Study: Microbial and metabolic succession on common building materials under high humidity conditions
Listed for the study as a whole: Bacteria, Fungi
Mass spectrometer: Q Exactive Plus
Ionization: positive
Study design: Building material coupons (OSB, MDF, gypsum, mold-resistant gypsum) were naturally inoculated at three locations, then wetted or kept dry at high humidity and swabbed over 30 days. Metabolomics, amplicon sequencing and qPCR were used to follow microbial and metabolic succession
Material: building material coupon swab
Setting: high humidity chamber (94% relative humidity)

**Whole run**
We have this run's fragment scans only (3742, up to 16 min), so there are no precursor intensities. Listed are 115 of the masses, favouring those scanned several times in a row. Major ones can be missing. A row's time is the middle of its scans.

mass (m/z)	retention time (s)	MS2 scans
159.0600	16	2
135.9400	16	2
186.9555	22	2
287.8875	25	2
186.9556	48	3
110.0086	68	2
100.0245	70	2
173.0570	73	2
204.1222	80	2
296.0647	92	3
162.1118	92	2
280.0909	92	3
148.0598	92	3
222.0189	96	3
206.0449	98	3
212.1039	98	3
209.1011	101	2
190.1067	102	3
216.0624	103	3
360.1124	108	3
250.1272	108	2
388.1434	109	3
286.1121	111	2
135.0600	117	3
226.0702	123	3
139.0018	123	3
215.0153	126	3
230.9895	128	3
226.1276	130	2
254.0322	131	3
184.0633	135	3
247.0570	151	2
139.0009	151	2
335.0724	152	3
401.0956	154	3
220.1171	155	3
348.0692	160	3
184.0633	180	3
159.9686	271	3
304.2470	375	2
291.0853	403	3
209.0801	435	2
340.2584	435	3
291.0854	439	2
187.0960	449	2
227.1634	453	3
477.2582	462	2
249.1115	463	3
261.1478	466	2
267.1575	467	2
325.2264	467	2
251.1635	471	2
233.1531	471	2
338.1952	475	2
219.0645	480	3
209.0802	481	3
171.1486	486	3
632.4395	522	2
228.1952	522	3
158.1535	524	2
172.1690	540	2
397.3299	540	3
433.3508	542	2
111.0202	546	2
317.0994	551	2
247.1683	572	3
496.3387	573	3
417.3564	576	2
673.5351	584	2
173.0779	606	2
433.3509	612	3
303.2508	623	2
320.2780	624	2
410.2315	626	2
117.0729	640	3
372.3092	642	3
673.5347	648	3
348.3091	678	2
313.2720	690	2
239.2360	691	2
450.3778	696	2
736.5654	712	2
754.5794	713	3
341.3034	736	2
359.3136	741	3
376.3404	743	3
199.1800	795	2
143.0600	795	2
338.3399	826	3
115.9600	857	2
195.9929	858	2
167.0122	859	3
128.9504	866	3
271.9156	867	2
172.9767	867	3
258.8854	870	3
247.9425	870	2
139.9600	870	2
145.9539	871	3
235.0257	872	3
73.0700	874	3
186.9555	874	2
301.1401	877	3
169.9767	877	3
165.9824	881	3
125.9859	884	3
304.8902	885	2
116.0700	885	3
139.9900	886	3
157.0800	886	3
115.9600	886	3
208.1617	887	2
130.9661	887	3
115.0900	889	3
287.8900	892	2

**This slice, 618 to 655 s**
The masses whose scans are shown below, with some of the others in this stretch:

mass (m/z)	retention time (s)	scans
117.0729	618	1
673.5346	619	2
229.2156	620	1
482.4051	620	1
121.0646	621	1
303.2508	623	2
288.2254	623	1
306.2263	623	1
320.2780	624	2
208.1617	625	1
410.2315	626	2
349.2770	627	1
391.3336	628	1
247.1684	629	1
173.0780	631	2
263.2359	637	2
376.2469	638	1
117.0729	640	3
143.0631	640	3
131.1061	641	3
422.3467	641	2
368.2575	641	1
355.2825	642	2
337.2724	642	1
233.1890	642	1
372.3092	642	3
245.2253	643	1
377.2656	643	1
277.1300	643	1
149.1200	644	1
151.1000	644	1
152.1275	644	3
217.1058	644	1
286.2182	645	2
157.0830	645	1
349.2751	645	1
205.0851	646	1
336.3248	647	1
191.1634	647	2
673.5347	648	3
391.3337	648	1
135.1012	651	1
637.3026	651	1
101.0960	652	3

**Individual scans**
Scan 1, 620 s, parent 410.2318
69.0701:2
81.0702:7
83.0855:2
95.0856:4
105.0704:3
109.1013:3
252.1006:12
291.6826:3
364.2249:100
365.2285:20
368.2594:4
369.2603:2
Ion formula C25H32NO4+; adduct and structure open. (p = 0.94).
Peaks: 81.0702 = C6H9+; 252.1006 = C16H14NO2+ (loss of C9H18O2); 364.2249 = C24H30NO2+ (loss of CH2O2)

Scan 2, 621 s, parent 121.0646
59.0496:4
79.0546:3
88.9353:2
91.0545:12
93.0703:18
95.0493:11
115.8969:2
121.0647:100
Ion formula C8H9O+; adduct and structure open. (p = 1.00).
Peaks: 79.0546 = C6H7+ (loss of C2H2O); 91.0545 = C7H7+ (loss of CH2O); 93.0703 = C7H9+ (loss of CO); 95.0493 = C6H7O+ (loss of C2H2); 121.0647 = C8H9O+ (precursor)

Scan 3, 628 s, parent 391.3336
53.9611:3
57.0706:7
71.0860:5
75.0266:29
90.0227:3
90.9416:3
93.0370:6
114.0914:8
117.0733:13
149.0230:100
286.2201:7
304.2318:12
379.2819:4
Small ions: 114.0914 C6H12NO+, 71.0860 C5H11+, 57.0706 C4H9+.

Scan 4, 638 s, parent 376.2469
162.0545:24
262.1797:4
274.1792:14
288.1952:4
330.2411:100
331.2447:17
Ion C22H34NO4+, likely [M+H]+ of C22H33NO4; structure open. (p = 0.93).
Peaks: 162.0545 = C9H8NO2+; 274.1792 = C17H24NO2+ (loss of C5H10O2); 330.2411 = C21H32NO2+ (loss of CH2O2)

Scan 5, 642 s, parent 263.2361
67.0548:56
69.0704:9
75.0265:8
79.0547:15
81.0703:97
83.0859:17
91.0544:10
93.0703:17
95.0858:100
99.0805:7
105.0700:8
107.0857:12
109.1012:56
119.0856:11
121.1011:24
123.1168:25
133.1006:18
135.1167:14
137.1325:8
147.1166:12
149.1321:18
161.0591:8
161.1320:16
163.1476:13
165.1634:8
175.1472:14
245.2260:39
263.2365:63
Ion formula C18H31O+; adduct and structure open. (p = 1.00).
Peaks: 67.0548 = C5H7+ (loss of C13H24O); 69.0704 = C5H9+ (loss of C13H22O); 79.0547 = C6H7+ (loss of C12H24O); 81.0703 = C6H9+ (loss of C12H22O); 83.0859 = C6H11+ (loss of C12H20O); 91.0544 = C7H7+ (loss of C11H24O); 93.0703 = C7H9+ (loss of C11H22O); 95.0858 = C7H11+ (loss of C11H20O); 99.0805 = C6H11O+ (loss of C12H20); 105.0700 = C8H9+ (loss of C10H22O); 107.0857 = C8H11+ (loss of C10H20O); 109.1012 = C8H13+ (loss of C10H18O); 119.0856 = C9H11+ (loss of C9H20O); 121.1011 = C9H13+ (loss of C9H18O); 123.1168 = C9H15+ (loss of C9H16O); 133.1006 = C10H13+ (loss of C8H18O); 135.1167 = C10H15+ (loss of C8H16O); 137.1325 = C10H17+ (loss of C8H14O); 147.1166 = C11H15+ (loss of C7H16O); 149.1321 = C11H17+ (loss of C7H14O); 161.1320 = C12H17+ (loss of C6H14O); 163.1476 = C12H19+ (loss of C6H12O); 165.1634 = C12H21+ (loss of C6H10O); 175.1472 = C13H19+ (loss of C5H12O); 245.2260 = C18H29+ (loss of H2O); 263.2365 = C18H31O+ (precursor)

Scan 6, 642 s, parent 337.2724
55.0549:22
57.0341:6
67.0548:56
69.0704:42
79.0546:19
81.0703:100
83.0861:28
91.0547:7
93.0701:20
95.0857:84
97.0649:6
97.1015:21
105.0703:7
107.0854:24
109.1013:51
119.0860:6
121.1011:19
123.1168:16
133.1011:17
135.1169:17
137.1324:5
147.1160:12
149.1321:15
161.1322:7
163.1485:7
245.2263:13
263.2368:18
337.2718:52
Ion formula C21H37O3+; adduct and structure open. (p = 1.00).
Peaks: 55.0549 = C4H7+; 57.0341 = C3H5O+; 67.0548 = C5H7+; 69.0704 = C5H9+; 79.0546 = C6H7+; 81.0703 = C6H9+; 83.0861 = C6H11+; 91.0547 = C7H7+; 93.0701 = C7H9+; 95.0857 = C7H11+; 97.0649 = C6H9O+; 97.1015 = C7H13+; 105.0703 = C8H9+; 107.0854 = C8H11+; 109.1013 = C8H13+; 119.0860 = C9H11+; 121.1011 = C9H13+; 123.1168 = C9H15+; 133.1011 = C10H13+; 135.1169 = C10H15+; 137.1324 = C10H17+; 147.1160 = C11H15+ (loss of C10H22O3); 149.1321 = C11H17+ (loss of C10H20O3); 161.1322 = C12H17+ (loss of C9H20O3); 163.1485 = C12H19+ (loss of C9H18O3); 245.2263 = C18H29+ (loss of C3H8O3); 263.2368 = C18H31O+ (loss of C3H6O2); 337.2718 = C21H37O3+ (precursor)

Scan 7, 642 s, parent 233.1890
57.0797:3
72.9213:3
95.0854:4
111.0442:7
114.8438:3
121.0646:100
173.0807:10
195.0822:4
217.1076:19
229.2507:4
Tentative composition C16H25O+. (p = 0.78).
Peaks: 95.0854 = C7H11+ (loss of C9H14O); 121.0646 = C8H9O+ (loss of C8H16)

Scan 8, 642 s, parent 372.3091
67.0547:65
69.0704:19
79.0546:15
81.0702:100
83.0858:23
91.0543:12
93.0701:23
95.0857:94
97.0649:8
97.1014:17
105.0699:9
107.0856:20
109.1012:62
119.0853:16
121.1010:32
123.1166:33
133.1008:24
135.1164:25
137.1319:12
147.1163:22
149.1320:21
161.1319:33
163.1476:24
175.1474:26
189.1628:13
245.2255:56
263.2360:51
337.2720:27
C21H38O4, seen as [M+NH4]+: MG 18:2.
Peaks: 79.0546 = C6H7+; 81.0702 = C6H9+; 83.0858 = C6H11+; 91.0543 = C7H7+; 93.0701 = C7H9+; 95.0857 = C7H11+; 97.0649 = C6H9O+; 97.1014 = C7H13+; 105.0699 = C8H9+; 107.0856 = C8H11+; 109.1012 = C8H13+; 119.0853 = C9H11+; 121.1010 = C9H13+; 123.1166 = C9H15+; 133.1008 = C10H13+; 135.1164 = C10H15+; 137.1319 = C10H17+; 147.1163 = C11H15+; 149.1320 = C11H17+; 161.1319 = C12H17+; 163.1476 = C12H19+; 175.1474 = C13H19+; 189.1628 = C14H21+; 245.2255 = C18H29+; 263.2360 = C18H31O+; 337.2720 = C21H37O3+ (loss of H2O + NH3)

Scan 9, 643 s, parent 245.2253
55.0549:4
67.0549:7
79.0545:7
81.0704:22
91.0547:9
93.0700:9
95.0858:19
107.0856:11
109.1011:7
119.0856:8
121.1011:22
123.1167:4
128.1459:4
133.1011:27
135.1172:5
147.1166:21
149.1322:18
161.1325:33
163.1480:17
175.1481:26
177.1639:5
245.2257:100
Ion formula C18H29+; adduct and structure open. (p = 1.00).
Peaks: 55.0549 = C4H7+ (loss of C14H22); 67.0549 = C5H7+ (loss of C13H22); 79.0545 = C6H7+ (loss of C12H22); 81.0704 = C6H9+ (loss of C12H20); 91.0547 = C7H7+ (loss of C11H22); 93.0700 = C7H9+ (loss of C11H20); 95.0858 = C7H11+ (loss of C11H18); 107.0856 = C8H11+ (loss of C10H18); 109.1011 = C8H13+ (loss of C10H16); 119.0856 = C9H11+ (loss of C9H18); 121.1011 = C9H13+ (loss of C9H16); 123.1167 = C9H15+ (loss of C9H14); 133.1011 = C10H13+ (loss of C8H16); 135.1172 = C10H15+ (loss of C8H14); 147.1166 = C11H15+ (loss of C7H14); 149.1322 = C11H17+ (loss of C7H12); 161.1325 = C12H17+ (loss of C6H12); 163.1480 = C12H19+ (loss of C6H10); 175.1481 = C13H19+ (loss of C5H10); 177.1639 = C13H21+ (loss of C5H8); 245.2257 = C18H29+ (precursor)

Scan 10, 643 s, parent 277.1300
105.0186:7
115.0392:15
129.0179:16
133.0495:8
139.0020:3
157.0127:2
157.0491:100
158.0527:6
Small ions: 115.0392 C5H7O3+, 105.0186 C3H5O4+.

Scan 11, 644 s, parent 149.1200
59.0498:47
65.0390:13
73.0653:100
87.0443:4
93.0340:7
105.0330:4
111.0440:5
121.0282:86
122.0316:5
No annotation.

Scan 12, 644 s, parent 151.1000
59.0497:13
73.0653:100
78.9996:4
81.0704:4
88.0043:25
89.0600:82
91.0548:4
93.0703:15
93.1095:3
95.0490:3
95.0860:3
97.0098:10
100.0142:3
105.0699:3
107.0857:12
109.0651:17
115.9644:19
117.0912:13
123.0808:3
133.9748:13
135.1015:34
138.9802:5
Small ions: 109.0651 C7H9O+, 107.0857 C8H11+, 93.0703 C7H9+.

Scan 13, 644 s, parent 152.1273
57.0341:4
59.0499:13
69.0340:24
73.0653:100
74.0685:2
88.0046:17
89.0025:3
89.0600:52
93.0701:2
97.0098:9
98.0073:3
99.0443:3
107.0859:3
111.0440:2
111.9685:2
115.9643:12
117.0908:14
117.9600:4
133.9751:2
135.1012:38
[M+NH4]+ of C6H14O3, probably 2-(2-Ethoxyethoxy)ethanol, CCOCCOCCO. (p = 0.78). Class: Organooxygen compounds.
Peaks: 57.0341 = C3H5O+; 59.0499 = C3H7O+; 69.0340 = C4H5O+; 73.0653 = C4H9O+ from *CCOCC; 89.0600 = C4H9O2+; 117.0908 = C6H13O2+ (loss of H2O + NH3); 135.1012 = C6H15O3+ (loss of NH3)
Candidates for C6H14O3 [M+NH4]+, with the chance of each: 2-(2-Ethoxyethoxy)ethanol, CCOCCOCCO 78%; something else 22%

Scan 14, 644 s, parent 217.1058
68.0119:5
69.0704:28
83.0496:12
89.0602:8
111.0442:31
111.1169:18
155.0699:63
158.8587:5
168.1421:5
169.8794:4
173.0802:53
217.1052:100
Tentative formulas, best first: C10H17O5+ 0.86. The first would be C10H16O5 as [M+H]+. If C10H17O5+: peaks explained: 173.0802 C8H13O4+, 155.0699 C8H11O3+, 111.1169 C8H15+, 111.0442 C6H7O2+, 89.0602 C4H9O2+, 83.0496 C5H7O+, 69.0704 C5H9+.

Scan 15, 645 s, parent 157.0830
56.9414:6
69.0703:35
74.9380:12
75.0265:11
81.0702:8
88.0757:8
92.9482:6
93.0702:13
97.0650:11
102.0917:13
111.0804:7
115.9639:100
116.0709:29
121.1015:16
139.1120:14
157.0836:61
Ion formula C6H14NaO3+; adduct and structure open. This ion alone may not settle the call. Some main peaks are unassigned, so the spectrum may be mixed.

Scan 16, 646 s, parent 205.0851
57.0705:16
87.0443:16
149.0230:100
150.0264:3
[M+H-H2O]+ of C12H14O4; best candidate, uncertain: Monobutyl phthalate, CCCCOC(=O)c1ccccc1C(=O)O. (p = 0.66).
Peaks: 57.0705 = C4H9+ (loss of C8H4O3); 87.0443 = C4H7O2+ (loss of C8H6O); 149.0230 = C8H5O3+ (loss of C4H8)
Candidates for C12H14O4 [M+H-H2O]+, with the chance of each: Monobutyl phthalate, CCCCOC(=O)c1ccccc1C(=O)O 66%; something else 34%

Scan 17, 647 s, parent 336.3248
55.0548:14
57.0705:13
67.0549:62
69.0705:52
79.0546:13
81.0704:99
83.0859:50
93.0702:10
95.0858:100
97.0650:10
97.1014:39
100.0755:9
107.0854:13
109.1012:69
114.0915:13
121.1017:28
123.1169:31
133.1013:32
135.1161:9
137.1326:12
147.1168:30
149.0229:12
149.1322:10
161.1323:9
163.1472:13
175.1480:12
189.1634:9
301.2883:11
Ion C22H42NO+, likely [M+H]+ of C22H41NO; structure open. (p = 0.70).
Peaks: 55.0548 = C4H7+; 57.0705 = C4H9+; 67.0549 = C5H7+; 69.0705 = C5H9+; 79.0546 = C6H7+; 81.0704 = C6H9+; 83.0859 = C6H11+; 93.0702 = C7H9+; 95.0858 = C7H11+; 97.0650 = C6H9O+; 97.1014 = C7H13+; 100.0755 = C5H10NO+; 107.0854 = C8H11+; 109.1012 = C8H13+; 114.0915 = C6H12NO+; 121.1017 = C9H13+; 123.1169 = C9H15+; 133.1013 = C10H13+; 135.1161 = C10H15+; 137.1326 = C10H17+ (loss of C12H25NO); 147.1168 = C11H15+; 149.1322 = C11H17+ (loss of C11H25NO); 161.1323 = C12H17+; 163.1472 = C12H19+ (loss of C10H23NO); 175.1480 = C13H19+; 301.2883 = C22H37+ (loss of H2O + NH3)

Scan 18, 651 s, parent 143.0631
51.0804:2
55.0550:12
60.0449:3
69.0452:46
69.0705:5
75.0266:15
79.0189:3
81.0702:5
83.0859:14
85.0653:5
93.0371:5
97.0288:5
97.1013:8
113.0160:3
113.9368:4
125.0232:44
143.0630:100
Tentative composition C6H11N2S+. The call may need more than this one scan. (p = 0.74).
Peaks: 55.0550 = C4H7+ (loss of C2H4N2S); 69.0452 = C3H5N2+ (loss of C3H6S); 69.0705 = C5H9+ (loss of CH2N2S); 75.0266 = C3H7S+ (loss of C3H4N2); 81.0702 = C6H9+ (loss of H2N2S); 83.0859 = C6H11+ (loss of N2S); 113.0160 = C4H5N2S+ (loss of C2H6); 143.0630 = C6H11N2S+ (precursor)
Candidates for C6H10N2S [M+H]+, with the chance of each: 3-imidazol-1-ylpropane-1-thiol, SCCCn1ccnc1 26%; something else 74%

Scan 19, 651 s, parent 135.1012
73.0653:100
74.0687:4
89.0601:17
[M+H]+ of C6H14O3, probably 2-(2-Ethoxyethoxy)ethanol, CCOCCOCCO. (p = 0.80).
Peaks: 73.0653 = C4H9O+ from *CCOCC; 89.0601 = C4H9O2+ (loss of C2H6O)
Candidates for C6H14O3 [M+H]+, with the chance of each: 2-(2-Ethoxyethoxy)ethanol, CCOCCOCCO 80%; something else 20%

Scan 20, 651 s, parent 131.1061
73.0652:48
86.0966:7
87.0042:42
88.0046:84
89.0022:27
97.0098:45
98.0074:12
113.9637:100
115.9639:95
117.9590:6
Ion C7H15O2+, likely [M+H]+ of C7H14O2; structure open. Some main peaks are unassigned, so the spectrum may be mixed.

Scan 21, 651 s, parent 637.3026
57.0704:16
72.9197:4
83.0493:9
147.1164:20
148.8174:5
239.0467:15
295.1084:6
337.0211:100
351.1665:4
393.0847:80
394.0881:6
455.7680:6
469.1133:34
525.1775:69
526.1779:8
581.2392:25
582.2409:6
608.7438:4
Tentative composition C33H51O8P2+. (p = 0.77).
Peaks: 57.0704 = C4H9+; 83.0493 = C5H7O+; 147.1164 = C11H15+; 239.0467 = C11H12O4P+; 393.0847 = C15H23O8P2+; 525.1775 = C25H35O8P2+ (loss of C8H16); 581.2392 = C29H43O8P2+ (loss of C4H8)

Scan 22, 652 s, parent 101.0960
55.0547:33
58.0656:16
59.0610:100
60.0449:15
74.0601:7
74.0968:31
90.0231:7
Tentative composition C6H13O+. A better scan would help confirm this. Some main peaks are unassigned, so the spectrum may be mixed.

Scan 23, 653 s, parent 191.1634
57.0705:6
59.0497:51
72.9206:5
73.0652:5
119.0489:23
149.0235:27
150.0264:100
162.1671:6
Tentative composition C10H23O3+. Some main peaks are unassigned, so the spectrum may be mixed.

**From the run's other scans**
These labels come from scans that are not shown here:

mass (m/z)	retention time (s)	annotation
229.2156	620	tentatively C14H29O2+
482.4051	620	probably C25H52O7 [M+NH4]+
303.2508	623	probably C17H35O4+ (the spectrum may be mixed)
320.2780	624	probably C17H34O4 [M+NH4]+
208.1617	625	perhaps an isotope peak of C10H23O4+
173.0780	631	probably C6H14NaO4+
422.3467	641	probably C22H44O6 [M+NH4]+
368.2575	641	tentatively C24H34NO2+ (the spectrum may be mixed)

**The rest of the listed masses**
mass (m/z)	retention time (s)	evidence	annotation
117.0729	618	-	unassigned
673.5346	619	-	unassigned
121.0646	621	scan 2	C8H9O+
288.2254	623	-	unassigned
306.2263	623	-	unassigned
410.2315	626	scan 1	C25H32NO4+
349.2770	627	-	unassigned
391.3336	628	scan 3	unassigned
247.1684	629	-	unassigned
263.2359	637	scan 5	C18H31O+
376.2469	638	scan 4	probably C22H33NO4 [M+H]+
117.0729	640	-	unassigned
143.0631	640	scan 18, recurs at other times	tentatively C6H11N2S+ (perhaps background, or a peak's tail)
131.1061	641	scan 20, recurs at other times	probably C7H14O2 [M+H]+ (the spectrum may be mixed) (perhaps background, or a peak's tail)
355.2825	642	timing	probably [M+H]+ of the molecule that gives 372.3092 (putatively MG 18:2)
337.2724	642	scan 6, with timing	probably [M+H-H2O]+ of the molecule that gives 372.3092 (putatively MG 18:2)
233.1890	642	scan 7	tentatively C16H25O+
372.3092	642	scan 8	putatively MG 18:2, C21H38O4 [M+NH4]+
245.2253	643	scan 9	C18H29+
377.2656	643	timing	probably [M+Na]+ of the molecule that gives 372.3092 (putatively MG 18:2)
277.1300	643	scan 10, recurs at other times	unassigned (perhaps background, or a peak's tail)
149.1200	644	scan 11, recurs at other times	unassigned (perhaps background, or a peak's tail)
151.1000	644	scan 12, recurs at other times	unassigned (perhaps background, or a peak's tail)
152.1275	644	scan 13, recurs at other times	likely 2-(2-Ethoxyethoxy)ethanol, C6H14O3 [M+NH4]+, usually a lab contaminant (perhaps background, or a peak's tail)
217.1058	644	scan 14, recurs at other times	unassigned (perhaps background, or a peak's tail)
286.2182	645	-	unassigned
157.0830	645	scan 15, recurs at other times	probably C6H14NaO3+ (the spectrum may be mixed) (perhaps background, or a peak's tail)
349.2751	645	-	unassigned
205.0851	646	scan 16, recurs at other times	tentatively Monobutyl phthalate, C12H14O4 [M+H-H2O]+, usually a lab contaminant (perhaps background, or a peak's tail)
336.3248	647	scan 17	probably C22H41NO [M+H]+
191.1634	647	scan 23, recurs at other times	tentatively C10H23O3+ (the spectrum may be mixed) (perhaps background, or a peak's tail)
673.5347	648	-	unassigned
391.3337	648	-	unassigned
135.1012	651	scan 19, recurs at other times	likely 2-(2-Ethoxyethoxy)ethanol, C6H14O3 [M+H]+, usually a lab contaminant (perhaps background, or a peak's tail)
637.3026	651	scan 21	tentatively C33H51O8P2+
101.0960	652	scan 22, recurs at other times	tentatively C6H13O+ (the spectrum may be mixed) (perhaps background, or a peak's tail)

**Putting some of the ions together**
- At 642 s, 4 masses probably come from one molecule, putatively MG 18:2 (C21H38O4): 372.3092 [M+NH4]+, 355.2825 [M+H]+, 377.2656 [M+Na]+ and 337.2724 [M+H-H2O]+.